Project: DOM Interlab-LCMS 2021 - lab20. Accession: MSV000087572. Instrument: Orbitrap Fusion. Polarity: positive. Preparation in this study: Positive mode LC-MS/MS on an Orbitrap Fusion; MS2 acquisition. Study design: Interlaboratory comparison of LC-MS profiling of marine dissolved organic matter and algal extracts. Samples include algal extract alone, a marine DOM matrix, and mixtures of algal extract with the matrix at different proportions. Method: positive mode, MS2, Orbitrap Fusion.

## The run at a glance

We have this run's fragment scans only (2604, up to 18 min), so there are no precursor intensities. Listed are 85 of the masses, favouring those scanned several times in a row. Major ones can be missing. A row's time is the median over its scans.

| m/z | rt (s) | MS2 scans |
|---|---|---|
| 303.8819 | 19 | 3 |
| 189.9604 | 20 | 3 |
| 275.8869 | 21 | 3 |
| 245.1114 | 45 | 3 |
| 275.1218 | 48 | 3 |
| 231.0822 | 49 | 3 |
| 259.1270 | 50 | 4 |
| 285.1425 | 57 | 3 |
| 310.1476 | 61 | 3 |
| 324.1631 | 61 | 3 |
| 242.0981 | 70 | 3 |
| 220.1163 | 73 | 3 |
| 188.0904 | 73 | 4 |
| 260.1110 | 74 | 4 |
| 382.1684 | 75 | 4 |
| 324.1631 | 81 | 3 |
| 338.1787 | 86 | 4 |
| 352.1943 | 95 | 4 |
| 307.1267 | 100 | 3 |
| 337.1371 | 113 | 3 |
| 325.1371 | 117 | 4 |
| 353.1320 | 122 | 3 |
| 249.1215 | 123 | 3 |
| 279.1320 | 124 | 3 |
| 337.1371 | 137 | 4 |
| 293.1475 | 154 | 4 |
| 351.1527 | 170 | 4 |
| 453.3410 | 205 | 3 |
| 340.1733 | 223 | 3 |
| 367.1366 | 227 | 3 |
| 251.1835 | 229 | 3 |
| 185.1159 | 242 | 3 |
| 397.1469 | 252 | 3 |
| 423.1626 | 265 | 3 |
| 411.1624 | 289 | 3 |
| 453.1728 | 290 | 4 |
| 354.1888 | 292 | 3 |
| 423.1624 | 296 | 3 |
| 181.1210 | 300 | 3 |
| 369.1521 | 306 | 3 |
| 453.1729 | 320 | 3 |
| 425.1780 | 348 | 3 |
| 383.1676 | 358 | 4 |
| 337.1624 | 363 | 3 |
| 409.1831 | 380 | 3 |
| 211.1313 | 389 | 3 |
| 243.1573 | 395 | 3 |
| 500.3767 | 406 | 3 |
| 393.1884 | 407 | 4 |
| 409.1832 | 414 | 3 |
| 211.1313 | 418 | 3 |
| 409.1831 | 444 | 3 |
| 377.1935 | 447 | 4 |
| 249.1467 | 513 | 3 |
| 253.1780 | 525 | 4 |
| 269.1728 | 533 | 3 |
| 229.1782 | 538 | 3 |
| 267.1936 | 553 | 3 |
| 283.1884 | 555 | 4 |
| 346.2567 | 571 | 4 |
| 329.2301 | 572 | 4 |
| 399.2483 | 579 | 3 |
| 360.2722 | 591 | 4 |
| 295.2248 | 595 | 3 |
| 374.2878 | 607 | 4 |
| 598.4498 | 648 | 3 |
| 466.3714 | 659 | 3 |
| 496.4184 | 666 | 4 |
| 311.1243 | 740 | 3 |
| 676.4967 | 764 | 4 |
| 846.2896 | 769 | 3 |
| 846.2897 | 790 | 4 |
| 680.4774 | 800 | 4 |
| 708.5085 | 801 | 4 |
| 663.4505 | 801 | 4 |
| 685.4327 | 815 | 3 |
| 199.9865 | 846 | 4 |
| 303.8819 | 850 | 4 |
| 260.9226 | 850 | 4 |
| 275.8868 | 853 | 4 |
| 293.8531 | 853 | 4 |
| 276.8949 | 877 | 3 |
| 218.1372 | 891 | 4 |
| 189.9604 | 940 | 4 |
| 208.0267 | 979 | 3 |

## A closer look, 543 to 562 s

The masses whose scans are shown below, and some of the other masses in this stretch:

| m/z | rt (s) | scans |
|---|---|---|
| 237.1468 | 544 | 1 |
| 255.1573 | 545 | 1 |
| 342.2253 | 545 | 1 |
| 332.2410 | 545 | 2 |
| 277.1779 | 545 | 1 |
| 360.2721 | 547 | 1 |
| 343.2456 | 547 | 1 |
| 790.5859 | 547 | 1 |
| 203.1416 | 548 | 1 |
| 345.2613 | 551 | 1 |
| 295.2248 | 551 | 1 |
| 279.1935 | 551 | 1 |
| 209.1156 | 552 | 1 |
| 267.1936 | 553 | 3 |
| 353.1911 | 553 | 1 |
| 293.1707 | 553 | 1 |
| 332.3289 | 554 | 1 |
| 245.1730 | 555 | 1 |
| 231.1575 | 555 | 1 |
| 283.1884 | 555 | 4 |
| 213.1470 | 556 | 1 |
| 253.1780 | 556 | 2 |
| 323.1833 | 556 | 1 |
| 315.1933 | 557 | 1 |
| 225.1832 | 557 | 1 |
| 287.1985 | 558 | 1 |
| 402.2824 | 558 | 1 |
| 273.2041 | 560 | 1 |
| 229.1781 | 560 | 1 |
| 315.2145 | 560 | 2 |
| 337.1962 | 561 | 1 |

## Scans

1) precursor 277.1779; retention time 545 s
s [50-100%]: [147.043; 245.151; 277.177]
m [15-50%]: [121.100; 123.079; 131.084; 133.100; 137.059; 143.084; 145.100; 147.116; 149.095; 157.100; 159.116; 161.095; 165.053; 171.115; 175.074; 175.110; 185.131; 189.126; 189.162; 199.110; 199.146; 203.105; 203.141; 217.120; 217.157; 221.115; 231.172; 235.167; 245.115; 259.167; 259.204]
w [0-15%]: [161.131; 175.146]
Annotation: Ion formula C17H25O3+; adduct and structure open.
Peak assignments:
  121.100 = C9H13+
  123.079 = C8H11O+
  131.084 = C10H11+
  133.100 = C10H13+
  137.059 = C8H9O2+
  143.084 = C11H11+
  145.100 = C11H13+
  147.043 = C9H7O2+
  147.116 = C11H15+
  149.095 = C10H13O+
  157.100 = C12H13+
  159.116 = C12H15+
  161.095 = C11H13O+
  161.131 = C12H17+
  165.053 = C9H9O3+
  171.115 = C13H15+
  175.074 = C11H11O2+
  175.110 = C12H15O+
  175.146 = C13H19+
  185.131 = C14H17+ (C3H8O3 lost)
  189.126 = C13H17O+ (C4H8O2 lost)
  189.162 = C14H21+ (C3H4O3 lost)
  199.110 = C14H15O+
  199.146 = C15H19+ (C2H6O3 lost)
  203.105 = C13H15O2+ (C4H10O lost)
  203.141 = C14H19O+ (C3H6O2 lost)
  217.120 = C14H17O2+ (C3H8O lost)
  217.157 = C15H21O+ (C2H4O2 lost)
  221.115 = C13H17O3+ (C4H8 lost)
  231.172 = C16H23O+ (CH2O2 lost)
  235.167 = C15H23O2+ (C2H2O lost)
  245.151 = C16H21O2+ (CH4O lost)
  259.167 = C17H23O2+ (H2O lost)
  277.177 = precursor

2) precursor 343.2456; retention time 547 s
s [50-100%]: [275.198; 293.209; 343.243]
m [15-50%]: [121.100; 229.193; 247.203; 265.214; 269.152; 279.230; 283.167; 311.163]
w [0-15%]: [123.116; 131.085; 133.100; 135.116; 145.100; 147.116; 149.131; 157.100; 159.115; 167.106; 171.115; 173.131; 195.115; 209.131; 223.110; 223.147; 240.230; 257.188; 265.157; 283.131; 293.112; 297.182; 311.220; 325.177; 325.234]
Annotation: Likely formula C19H34O5 ([M+H]+, ion C19H35O5+).
Peak assignments:
  121.100 = C9H13+
  123.116 = C9H15+
  131.085 = C10H11+
  133.100 = C10H13+
  135.116 = C10H15+
  145.100 = C11H13+
  147.116 = C11H15+
  149.131 = C11H17+
  157.100 = C12H13+
  159.115 = C12H15+
  167.106 = C10H15O2+
  171.115 = C13H15+
  173.131 = C13H17+
  229.193 = C17H25+
  247.203 = C17H27O+
  257.188 = C18H25O+
  265.214 = C17H29O2+ (C2H6O3 lost)
  275.198 = C18H27O2+
  279.230 = C18H31O2+ (CH2O2 + H2O lost)
  293.209 = C18H29O3+
  311.220 = C18H31O4+ (CH4O lost)
  325.234 = C19H33O4+ (H2O lost)
  343.243 = precursor

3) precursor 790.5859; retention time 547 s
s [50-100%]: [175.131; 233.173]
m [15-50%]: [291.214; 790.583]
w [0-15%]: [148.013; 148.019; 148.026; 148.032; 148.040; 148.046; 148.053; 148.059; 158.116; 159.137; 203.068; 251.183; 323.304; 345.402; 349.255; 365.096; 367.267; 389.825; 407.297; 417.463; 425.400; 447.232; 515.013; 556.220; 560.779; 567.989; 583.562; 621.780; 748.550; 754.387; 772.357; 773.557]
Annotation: Losses from the precursor: NH3 to 773.557. Small ions: 158.116 C8H16NO2+. No confident formula. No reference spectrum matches.

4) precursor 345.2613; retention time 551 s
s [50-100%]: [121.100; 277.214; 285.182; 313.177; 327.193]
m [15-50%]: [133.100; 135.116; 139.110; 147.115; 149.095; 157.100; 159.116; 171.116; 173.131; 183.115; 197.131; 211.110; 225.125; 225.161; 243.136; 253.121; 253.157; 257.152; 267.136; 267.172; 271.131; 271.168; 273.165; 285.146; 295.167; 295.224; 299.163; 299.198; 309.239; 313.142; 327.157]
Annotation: Likely formula C19H36O5 ([M+H]+, ion C19H37O5+).

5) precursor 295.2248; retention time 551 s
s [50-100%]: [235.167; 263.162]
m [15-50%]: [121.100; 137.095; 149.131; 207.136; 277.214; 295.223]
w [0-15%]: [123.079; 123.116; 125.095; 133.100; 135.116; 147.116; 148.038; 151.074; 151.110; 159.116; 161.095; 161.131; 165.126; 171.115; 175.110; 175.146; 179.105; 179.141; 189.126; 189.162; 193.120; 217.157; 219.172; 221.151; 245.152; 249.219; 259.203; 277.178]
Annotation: Ion formula C18H31O3+; adduct and structure open.
Peak assignments:
  121.100 = C9H13+
  123.079 = C8H11O+
  123.116 = C9H15+
  125.095 = C8H13O+
  133.100 = C10H13+
  135.116 = C10H15+
  137.095 = C9H13O+
  147.116 = C11H15+
  149.131 = C11H17+
  151.074 = C9H11O2+
  151.110 = C10H15O+
  159.116 = C12H15+
  161.095 = C11H13O+
  161.131 = C12H17+
  165.126 = C11H17O+
  175.146 = C13H19+
  179.105 = C11H15O2+
  179.141 = C12H19O+
  189.162 = C14H21+
  193.120 = C12H17O2+
  207.136 = C13H19O2+ (C5H12O lost)
  217.157 = C15H21O+
  219.172 = C15H23O+ (C3H8O2 lost)
  221.151 = C14H21O2+ (C4H10O lost)
  235.167 = C15H23O2+ (C3H8O lost)
  249.219 = C17H29O+ (CH2O2 lost)
  259.203 = C18H27O+ (2 H2O lost)
  277.214 = C18H29O2+ (H2O lost)
  295.223 = precursor

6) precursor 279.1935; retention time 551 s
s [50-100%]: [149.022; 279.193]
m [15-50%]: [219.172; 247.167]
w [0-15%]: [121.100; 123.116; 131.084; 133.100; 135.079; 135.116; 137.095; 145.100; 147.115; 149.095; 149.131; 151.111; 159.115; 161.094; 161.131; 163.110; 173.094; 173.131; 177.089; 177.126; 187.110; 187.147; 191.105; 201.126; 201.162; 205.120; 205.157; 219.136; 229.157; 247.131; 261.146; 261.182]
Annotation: Ion formula C17H27O3+; adduct and structure open.

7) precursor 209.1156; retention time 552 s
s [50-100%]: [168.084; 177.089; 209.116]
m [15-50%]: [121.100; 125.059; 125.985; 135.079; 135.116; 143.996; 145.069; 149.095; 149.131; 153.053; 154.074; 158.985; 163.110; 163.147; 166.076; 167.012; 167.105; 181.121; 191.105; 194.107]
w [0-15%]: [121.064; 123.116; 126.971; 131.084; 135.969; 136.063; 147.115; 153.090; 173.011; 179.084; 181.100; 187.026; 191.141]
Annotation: Ion formula probably C12H17O3+.

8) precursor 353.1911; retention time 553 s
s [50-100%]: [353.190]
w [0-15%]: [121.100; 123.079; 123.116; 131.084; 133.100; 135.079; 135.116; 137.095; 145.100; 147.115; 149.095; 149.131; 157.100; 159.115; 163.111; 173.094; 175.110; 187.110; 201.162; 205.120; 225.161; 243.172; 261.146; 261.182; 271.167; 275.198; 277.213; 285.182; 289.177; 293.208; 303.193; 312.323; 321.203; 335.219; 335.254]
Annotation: Ion formula probably C17H30NaO6+. Another ion of the same compound would help confirm this.
Peak assignments:
  121.100 = C9H13+
  123.079 = C8H11O+
  123.116 = C9H15+
  131.084 = C10H11+
  133.100 = C10H13+
  135.079 = C9H11O+
  135.116 = C10H15+
  137.095 = C9H13O+
  145.100 = C11H13+
  147.115 = C11H15+
  149.095 = C10H13O+
  149.131 = C11H17+
  157.100 = C12H13+
  159.115 = C12H15+
  163.111 = C11H15O+
  173.094 = C12H13O+
  175.110 = C12H15O+
  187.110 = C13H15O+
  201.162 = C15H21+
  261.146 = C16H21O3+
  261.182 = C17H25O2+
  353.190 = precursor

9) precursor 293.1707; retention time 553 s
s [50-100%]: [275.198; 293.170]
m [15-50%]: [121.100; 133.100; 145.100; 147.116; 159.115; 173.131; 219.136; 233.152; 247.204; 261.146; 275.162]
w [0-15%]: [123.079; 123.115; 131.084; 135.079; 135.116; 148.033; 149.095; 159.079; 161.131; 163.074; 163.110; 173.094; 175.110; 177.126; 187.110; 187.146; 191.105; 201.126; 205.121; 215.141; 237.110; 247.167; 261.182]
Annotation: Ion formula probably C15H26NaO4+. Another ion of the same compound would help confirm this.
Peak assignments:
  121.100 = C9H13+
  123.079 = C8H11O+
  123.115 = C9H15+
  131.084 = C10H11+
  133.100 = C10H13+
  135.079 = C9H11O+
  135.116 = C10H15+
  145.100 = C11H13+
  147.116 = C11H15+
  149.095 = C10H13O+
  159.079 = C11H11O+
  159.115 = C12H15+
  161.131 = C12H17+
  163.110 = C11H15O+
  173.094 = C12H13O+
  173.131 = C13H17+
  175.110 = C12H15O+
  177.126 = C12H17O+
  187.110 = C13H15O+
  187.146 = C14H19+
  191.105 = C12H15O2+
  201.126 = C14H17O+
  205.121 = C13H17O2+
  215.141 = C15H19O+
  219.136 = C14H19O2+
  233.152 = C15H21O2+
  293.170 = precursor

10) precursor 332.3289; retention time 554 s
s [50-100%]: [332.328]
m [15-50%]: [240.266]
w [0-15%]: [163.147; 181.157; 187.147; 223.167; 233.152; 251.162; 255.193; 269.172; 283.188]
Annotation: [M]+ of C23H42N; probably Benzyl-dimethyl-tetradecylammonium, CCCCCCCCCCCCCC[N+](C)(C)Cc1ccccc1 or a near isomer. Likely class: Benzene and substituted derivatives.
Peak assignments:
  240.266 = C16H34N+ (C7H8 lost)
  332.328 = precursor

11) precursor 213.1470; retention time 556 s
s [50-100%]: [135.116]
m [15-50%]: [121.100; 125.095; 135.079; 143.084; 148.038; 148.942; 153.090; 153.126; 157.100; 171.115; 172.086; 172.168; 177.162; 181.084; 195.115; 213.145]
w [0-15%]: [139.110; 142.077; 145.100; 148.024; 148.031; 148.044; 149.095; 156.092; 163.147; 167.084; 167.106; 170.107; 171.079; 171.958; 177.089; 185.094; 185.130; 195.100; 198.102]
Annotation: Likely formula C12H20O3 ([M+H]+, ion C12H21O3+).

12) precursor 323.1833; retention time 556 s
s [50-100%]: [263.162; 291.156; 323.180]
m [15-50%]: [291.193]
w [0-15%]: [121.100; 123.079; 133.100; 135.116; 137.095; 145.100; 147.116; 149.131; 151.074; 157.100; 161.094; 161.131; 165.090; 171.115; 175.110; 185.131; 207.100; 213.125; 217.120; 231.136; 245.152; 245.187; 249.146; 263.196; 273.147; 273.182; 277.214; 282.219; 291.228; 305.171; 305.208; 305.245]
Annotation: Losses from the precursor: CH4O to 291.156, C2H4O2 to 263.162. Formula candidates: C18H27O5+, score 0.85. Assuming C18H27O5+: peaks explained: 291.156 C17H23O4+, 273.147 C17H21O3+, 263.162 C16H23O3+, 249.146 C15H21O3+, 245.187 C17H25O+, 245.152 C16H21O2+, 231.136 C15H19O2+, 217.120 C14H17O2+, 213.125 C15H17O+, 207.100 C12H15O3+, 185.131 C14H17+, 175.110 C12H15O+, 171.115 C13H15+, 165.090 C10H13O2+, 161.131 C12H17+, 161.094 C11H13O+, 157.100 C12H13+, 151.074 C9H11O2+, 149.131 C11H17+, 147.116 C11H15+, 145.100 C11H13+, 137.095 C9H13O+, 135.116 C10H15+, 133.100 C10H13+, 123.079 C8H11O+, 121.100 C9H13+. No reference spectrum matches.

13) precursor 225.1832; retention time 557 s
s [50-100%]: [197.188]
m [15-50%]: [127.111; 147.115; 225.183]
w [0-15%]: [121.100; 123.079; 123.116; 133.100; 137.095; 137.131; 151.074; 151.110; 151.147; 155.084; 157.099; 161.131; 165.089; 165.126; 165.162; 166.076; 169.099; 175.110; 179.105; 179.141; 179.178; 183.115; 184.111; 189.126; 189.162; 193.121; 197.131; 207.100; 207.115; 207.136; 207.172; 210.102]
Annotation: Ion formula C14H25O2+; adduct and structure open.
Peak assignments:
  121.100 = C9H13+
  123.079 = C8H11O+
  123.116 = C9H15+
  127.111 = C8H15O+ (C6H10O lost)
  137.095 = C9H13O+ (C5H12O lost)
  137.131 = C10H17+ (C4H8O2 lost)
  147.115 = C11H15+
  151.110 = C10H15O+ (C4H10O lost)
  151.147 = C11H19+ (C3H6O2 lost)
  161.131 = C12H17+
  165.126 = C11H17O+ (C3H8O lost)
  165.162 = C12H21+ (C2H4O2 lost)
  179.178 = C13H23+ (CH2O2 lost)
  189.162 = C14H21+ (2 H2O lost)
  197.188 = C13H25O+ (CO lost)
  207.172 = C14H23O+ (H2O lost)
  225.183 = precursor

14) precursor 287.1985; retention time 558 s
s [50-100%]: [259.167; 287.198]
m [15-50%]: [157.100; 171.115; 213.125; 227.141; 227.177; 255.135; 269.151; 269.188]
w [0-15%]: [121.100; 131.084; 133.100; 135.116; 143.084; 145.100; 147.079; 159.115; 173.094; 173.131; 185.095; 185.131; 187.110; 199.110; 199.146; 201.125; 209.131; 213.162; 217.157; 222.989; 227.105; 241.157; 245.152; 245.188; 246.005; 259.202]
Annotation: Ion formula C19H27O2+; adduct and structure open.
Peak assignments:
  121.100 = C9H13+
  131.084 = C10H11+
  133.100 = C10H13+
  135.116 = C10H15+
  143.084 = C11H11+
  145.100 = C11H13+
  147.079 = C10H11O+
  157.100 = C12H13+
  159.115 = C12H15+
  171.115 = C13H15+
  173.094 = C12H13O+
  173.131 = C13H17+
  185.095 = C13H13O+
  185.131 = C14H17+
  187.110 = C13H15O+
  199.110 = C14H15O+ (C5H12O lost)
  199.146 = C15H19+ (C4H8O2 lost)
  201.125 = C14H17O+ (C5H10O lost)
  209.131 = C16H17+
  213.125 = C15H17O+ (C4H10O lost)
  213.162 = C16H21+ (C3H6O2 lost)
  217.157 = C15H21O+ (C4H6O lost)
  227.141 = C16H19O+ (C3H8O lost)
  227.177 = C17H23+ (C2H4O2 lost)
  241.157 = C17H21O+ (C2H6O lost)
  245.152 = C16H21O2+ (C3H6 lost)
  245.188 = C17H25O+ (C2H2O lost)
  259.167 = C17H23O2+ (C2H4 lost)
  259.202 = C18H27O+ (CO lost)
  269.188 = C19H25O+ (H2O lost)
  287.198 = precursor

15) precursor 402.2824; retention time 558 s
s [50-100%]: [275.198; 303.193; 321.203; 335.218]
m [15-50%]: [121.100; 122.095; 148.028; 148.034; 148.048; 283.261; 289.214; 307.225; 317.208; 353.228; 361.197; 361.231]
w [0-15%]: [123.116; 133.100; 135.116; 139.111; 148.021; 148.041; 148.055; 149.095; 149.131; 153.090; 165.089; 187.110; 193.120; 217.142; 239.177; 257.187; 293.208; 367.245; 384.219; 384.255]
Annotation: Losses from the precursor: H2O + NH3 to 367.245. Formula candidates: C21H40NO6+, score 0.74. Assuming C21H40NO6+: assigned product ions: 367.245 C21H35O5+, 353.228 C20H33O5+, 335.218 C20H31O4+, 321.203 C19H29O4+, 317.208 C20H29O3+, 307.225 C19H31O3+, 303.193 C19H27O3+, 293.208 C18H29O3+, 289.214 C19H29O2+, 283.261 C18H35O2+, 275.198 C18H27O2+, 257.187 C18H25O+, 239.177 C18H23+, 217.142 C11H21O4+, 193.120 C12H17O2+, 187.110 C13H15O+, 165.089 C10H13O2+, 153.090 C9H13O2+, 149.131 C11H17+, 149.095 C10H13O+, 139.111 C9H15O+, 135.116 C10H15+, 133.100 C10H13+, 123.116 C9H15+, 122.095 C8H12N+, 121.100 C9H13+. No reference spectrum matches.

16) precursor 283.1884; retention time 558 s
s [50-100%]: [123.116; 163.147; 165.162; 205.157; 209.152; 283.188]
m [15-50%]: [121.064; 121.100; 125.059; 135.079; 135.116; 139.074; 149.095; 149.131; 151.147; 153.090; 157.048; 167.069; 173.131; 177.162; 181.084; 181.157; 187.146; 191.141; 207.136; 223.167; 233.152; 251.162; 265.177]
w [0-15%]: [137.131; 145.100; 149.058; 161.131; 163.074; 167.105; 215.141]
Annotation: Likely formula C16H26O4 ([M+H]+, ion C16H27O4+).
Peak assignments:
  121.064 = C8H9O+
  121.100 = C9H13+
  123.116 = C9H15+
  125.059 = C7H9O2+
  135.079 = C9H11O+
  135.116 = C10H15+
  137.131 = C10H17+
  139.074 = C8H11O2+
  145.100 = C11H13+
  149.058 = C9H9O2+
  149.095 = C10H13O+
  149.131 = C11H17+
  151.147 = C11H19+
  153.090 = C9H13O2+
  157.048 = C7H9O4+
  161.131 = C12H17+
  163.147 = C12H19+
  165.162 = C12H21+
  167.069 = C9H11O3+
  167.105 = C10H15O2+
  173.131 = C13H17+
  177.162 = C13H21+
  181.084 = C10H13O3+
  181.157 = C12H21O+
  187.146 = C14H19+
  191.141 = C13H19O+ (C3H8O3 lost)
  205.157 = C14H21O+ (C2H6O3 lost)
  207.136 = C13H19O2+ (C3H8O2 lost)
  209.152 = C13H21O2+ (C3H6O2 lost)
  215.141 = C15H19O+
  223.167 = C14H23O2+ (C2H4O2 lost)
  233.152 = C15H21O2+
  251.162 = C15H23O3+ (CH4O lost)
  265.177 = C16H25O3+ (H2O lost)
  283.188 = precursor

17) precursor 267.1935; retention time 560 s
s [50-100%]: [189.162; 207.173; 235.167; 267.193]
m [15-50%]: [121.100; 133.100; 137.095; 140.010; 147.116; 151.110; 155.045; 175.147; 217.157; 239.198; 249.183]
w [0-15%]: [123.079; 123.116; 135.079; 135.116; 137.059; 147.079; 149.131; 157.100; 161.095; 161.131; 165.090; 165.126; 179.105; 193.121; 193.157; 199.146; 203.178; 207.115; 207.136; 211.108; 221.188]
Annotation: Ion formula C16H27O3+; adduct and structure open.
Peak assignments:
  121.100 = C9H13+
  123.079 = C8H11O+
  123.116 = C9H15+
  133.100 = C10H13+
  135.079 = C9H11O+
  135.116 = C10H15+
  137.059 = C8H9O2+
  137.095 = C9H13O+
  147.116 = C11H15+
  149.131 = C11H17+
  151.110 = C10H15O+
  161.131 = C12H17+
  165.090 = C10H13O2+
  165.126 = C11H17O+
  175.147 = C13H19+ (C3H8O3 lost)
  179.105 = C11H15O2+ (C5H12O lost)
  189.162 = C14H21+ (C2H6O3 lost)
  193.121 = C12H17O2+ (C4H10O lost)
  193.157 = C13H21O+ (C3H6O2 lost)
  199.146 = C15H19+
  203.178 = C15H23+ (CH2O2 + H2O lost)
  207.136 = C13H19O2+ (C3H8O lost)
  207.173 = C14H23O+ (C2H4O2 lost)
  217.157 = C15H21O+
  221.188 = C15H25O+ (CH2O2 lost)
  235.167 = C15H23O2+ (CH4O lost)
  239.198 = C15H27O2+ (CO lost)
  249.183 = C16H25O2+ (H2O lost)
  267.193 = precursor

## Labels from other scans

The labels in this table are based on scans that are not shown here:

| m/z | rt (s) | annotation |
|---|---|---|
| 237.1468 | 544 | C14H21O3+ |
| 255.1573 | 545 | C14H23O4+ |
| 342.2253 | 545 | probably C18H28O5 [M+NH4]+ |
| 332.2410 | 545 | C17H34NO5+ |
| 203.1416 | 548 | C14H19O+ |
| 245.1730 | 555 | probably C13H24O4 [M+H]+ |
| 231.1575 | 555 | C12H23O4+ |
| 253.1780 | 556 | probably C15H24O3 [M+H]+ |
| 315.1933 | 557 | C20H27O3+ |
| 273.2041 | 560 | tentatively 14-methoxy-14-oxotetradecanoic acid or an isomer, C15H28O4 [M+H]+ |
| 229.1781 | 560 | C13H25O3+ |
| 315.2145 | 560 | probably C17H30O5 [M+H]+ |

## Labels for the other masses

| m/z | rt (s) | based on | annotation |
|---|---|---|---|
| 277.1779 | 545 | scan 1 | C17H25O3+ |
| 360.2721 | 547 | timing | probably [M+NH4]+ of the molecule that gives 343.2456 (C19H34O5) |
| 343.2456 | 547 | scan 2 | probably C19H34O5 [M+H]+ |
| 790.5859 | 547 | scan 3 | no label |
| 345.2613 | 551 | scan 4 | probably C19H36O5 [M+H]+ |
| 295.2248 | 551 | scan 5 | C18H31O3+ |
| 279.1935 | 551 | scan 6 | probably C17H27O3+ |
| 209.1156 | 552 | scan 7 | tentatively C12H17O3+ |
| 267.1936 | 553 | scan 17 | C16H27O3+ |
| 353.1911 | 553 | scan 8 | tentatively C17H30NaO6+ |
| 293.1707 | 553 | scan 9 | tentatively C15H26NaO4+ |
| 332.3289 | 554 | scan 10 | likely Benzyl-dimethyl-tetradecylammonium or an isomer, C23H42N [M]+, usually a lab contaminant |
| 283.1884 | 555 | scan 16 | probably C16H26O4 [M+H]+ |
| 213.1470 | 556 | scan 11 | probably C12H20O3 [M+H]+ |
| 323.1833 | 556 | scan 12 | no label |
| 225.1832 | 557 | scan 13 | C14H25O2+ |
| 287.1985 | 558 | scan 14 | C19H27O2+ |
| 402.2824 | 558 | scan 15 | no label |
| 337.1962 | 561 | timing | probably [M+Na]+ of the molecule that gives 315.2145 (C17H30O5) |

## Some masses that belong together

- At 547 s, 2 masses probably come from one molecule, C19H34O5: 343.2456 [M+H]+ and 360.2721 [M+NH4]+.
- At 560 s, 2 masses probably come from one molecule, C17H30O5: 315.2145 [M+H]+ and 337.1962 [M+Na]+.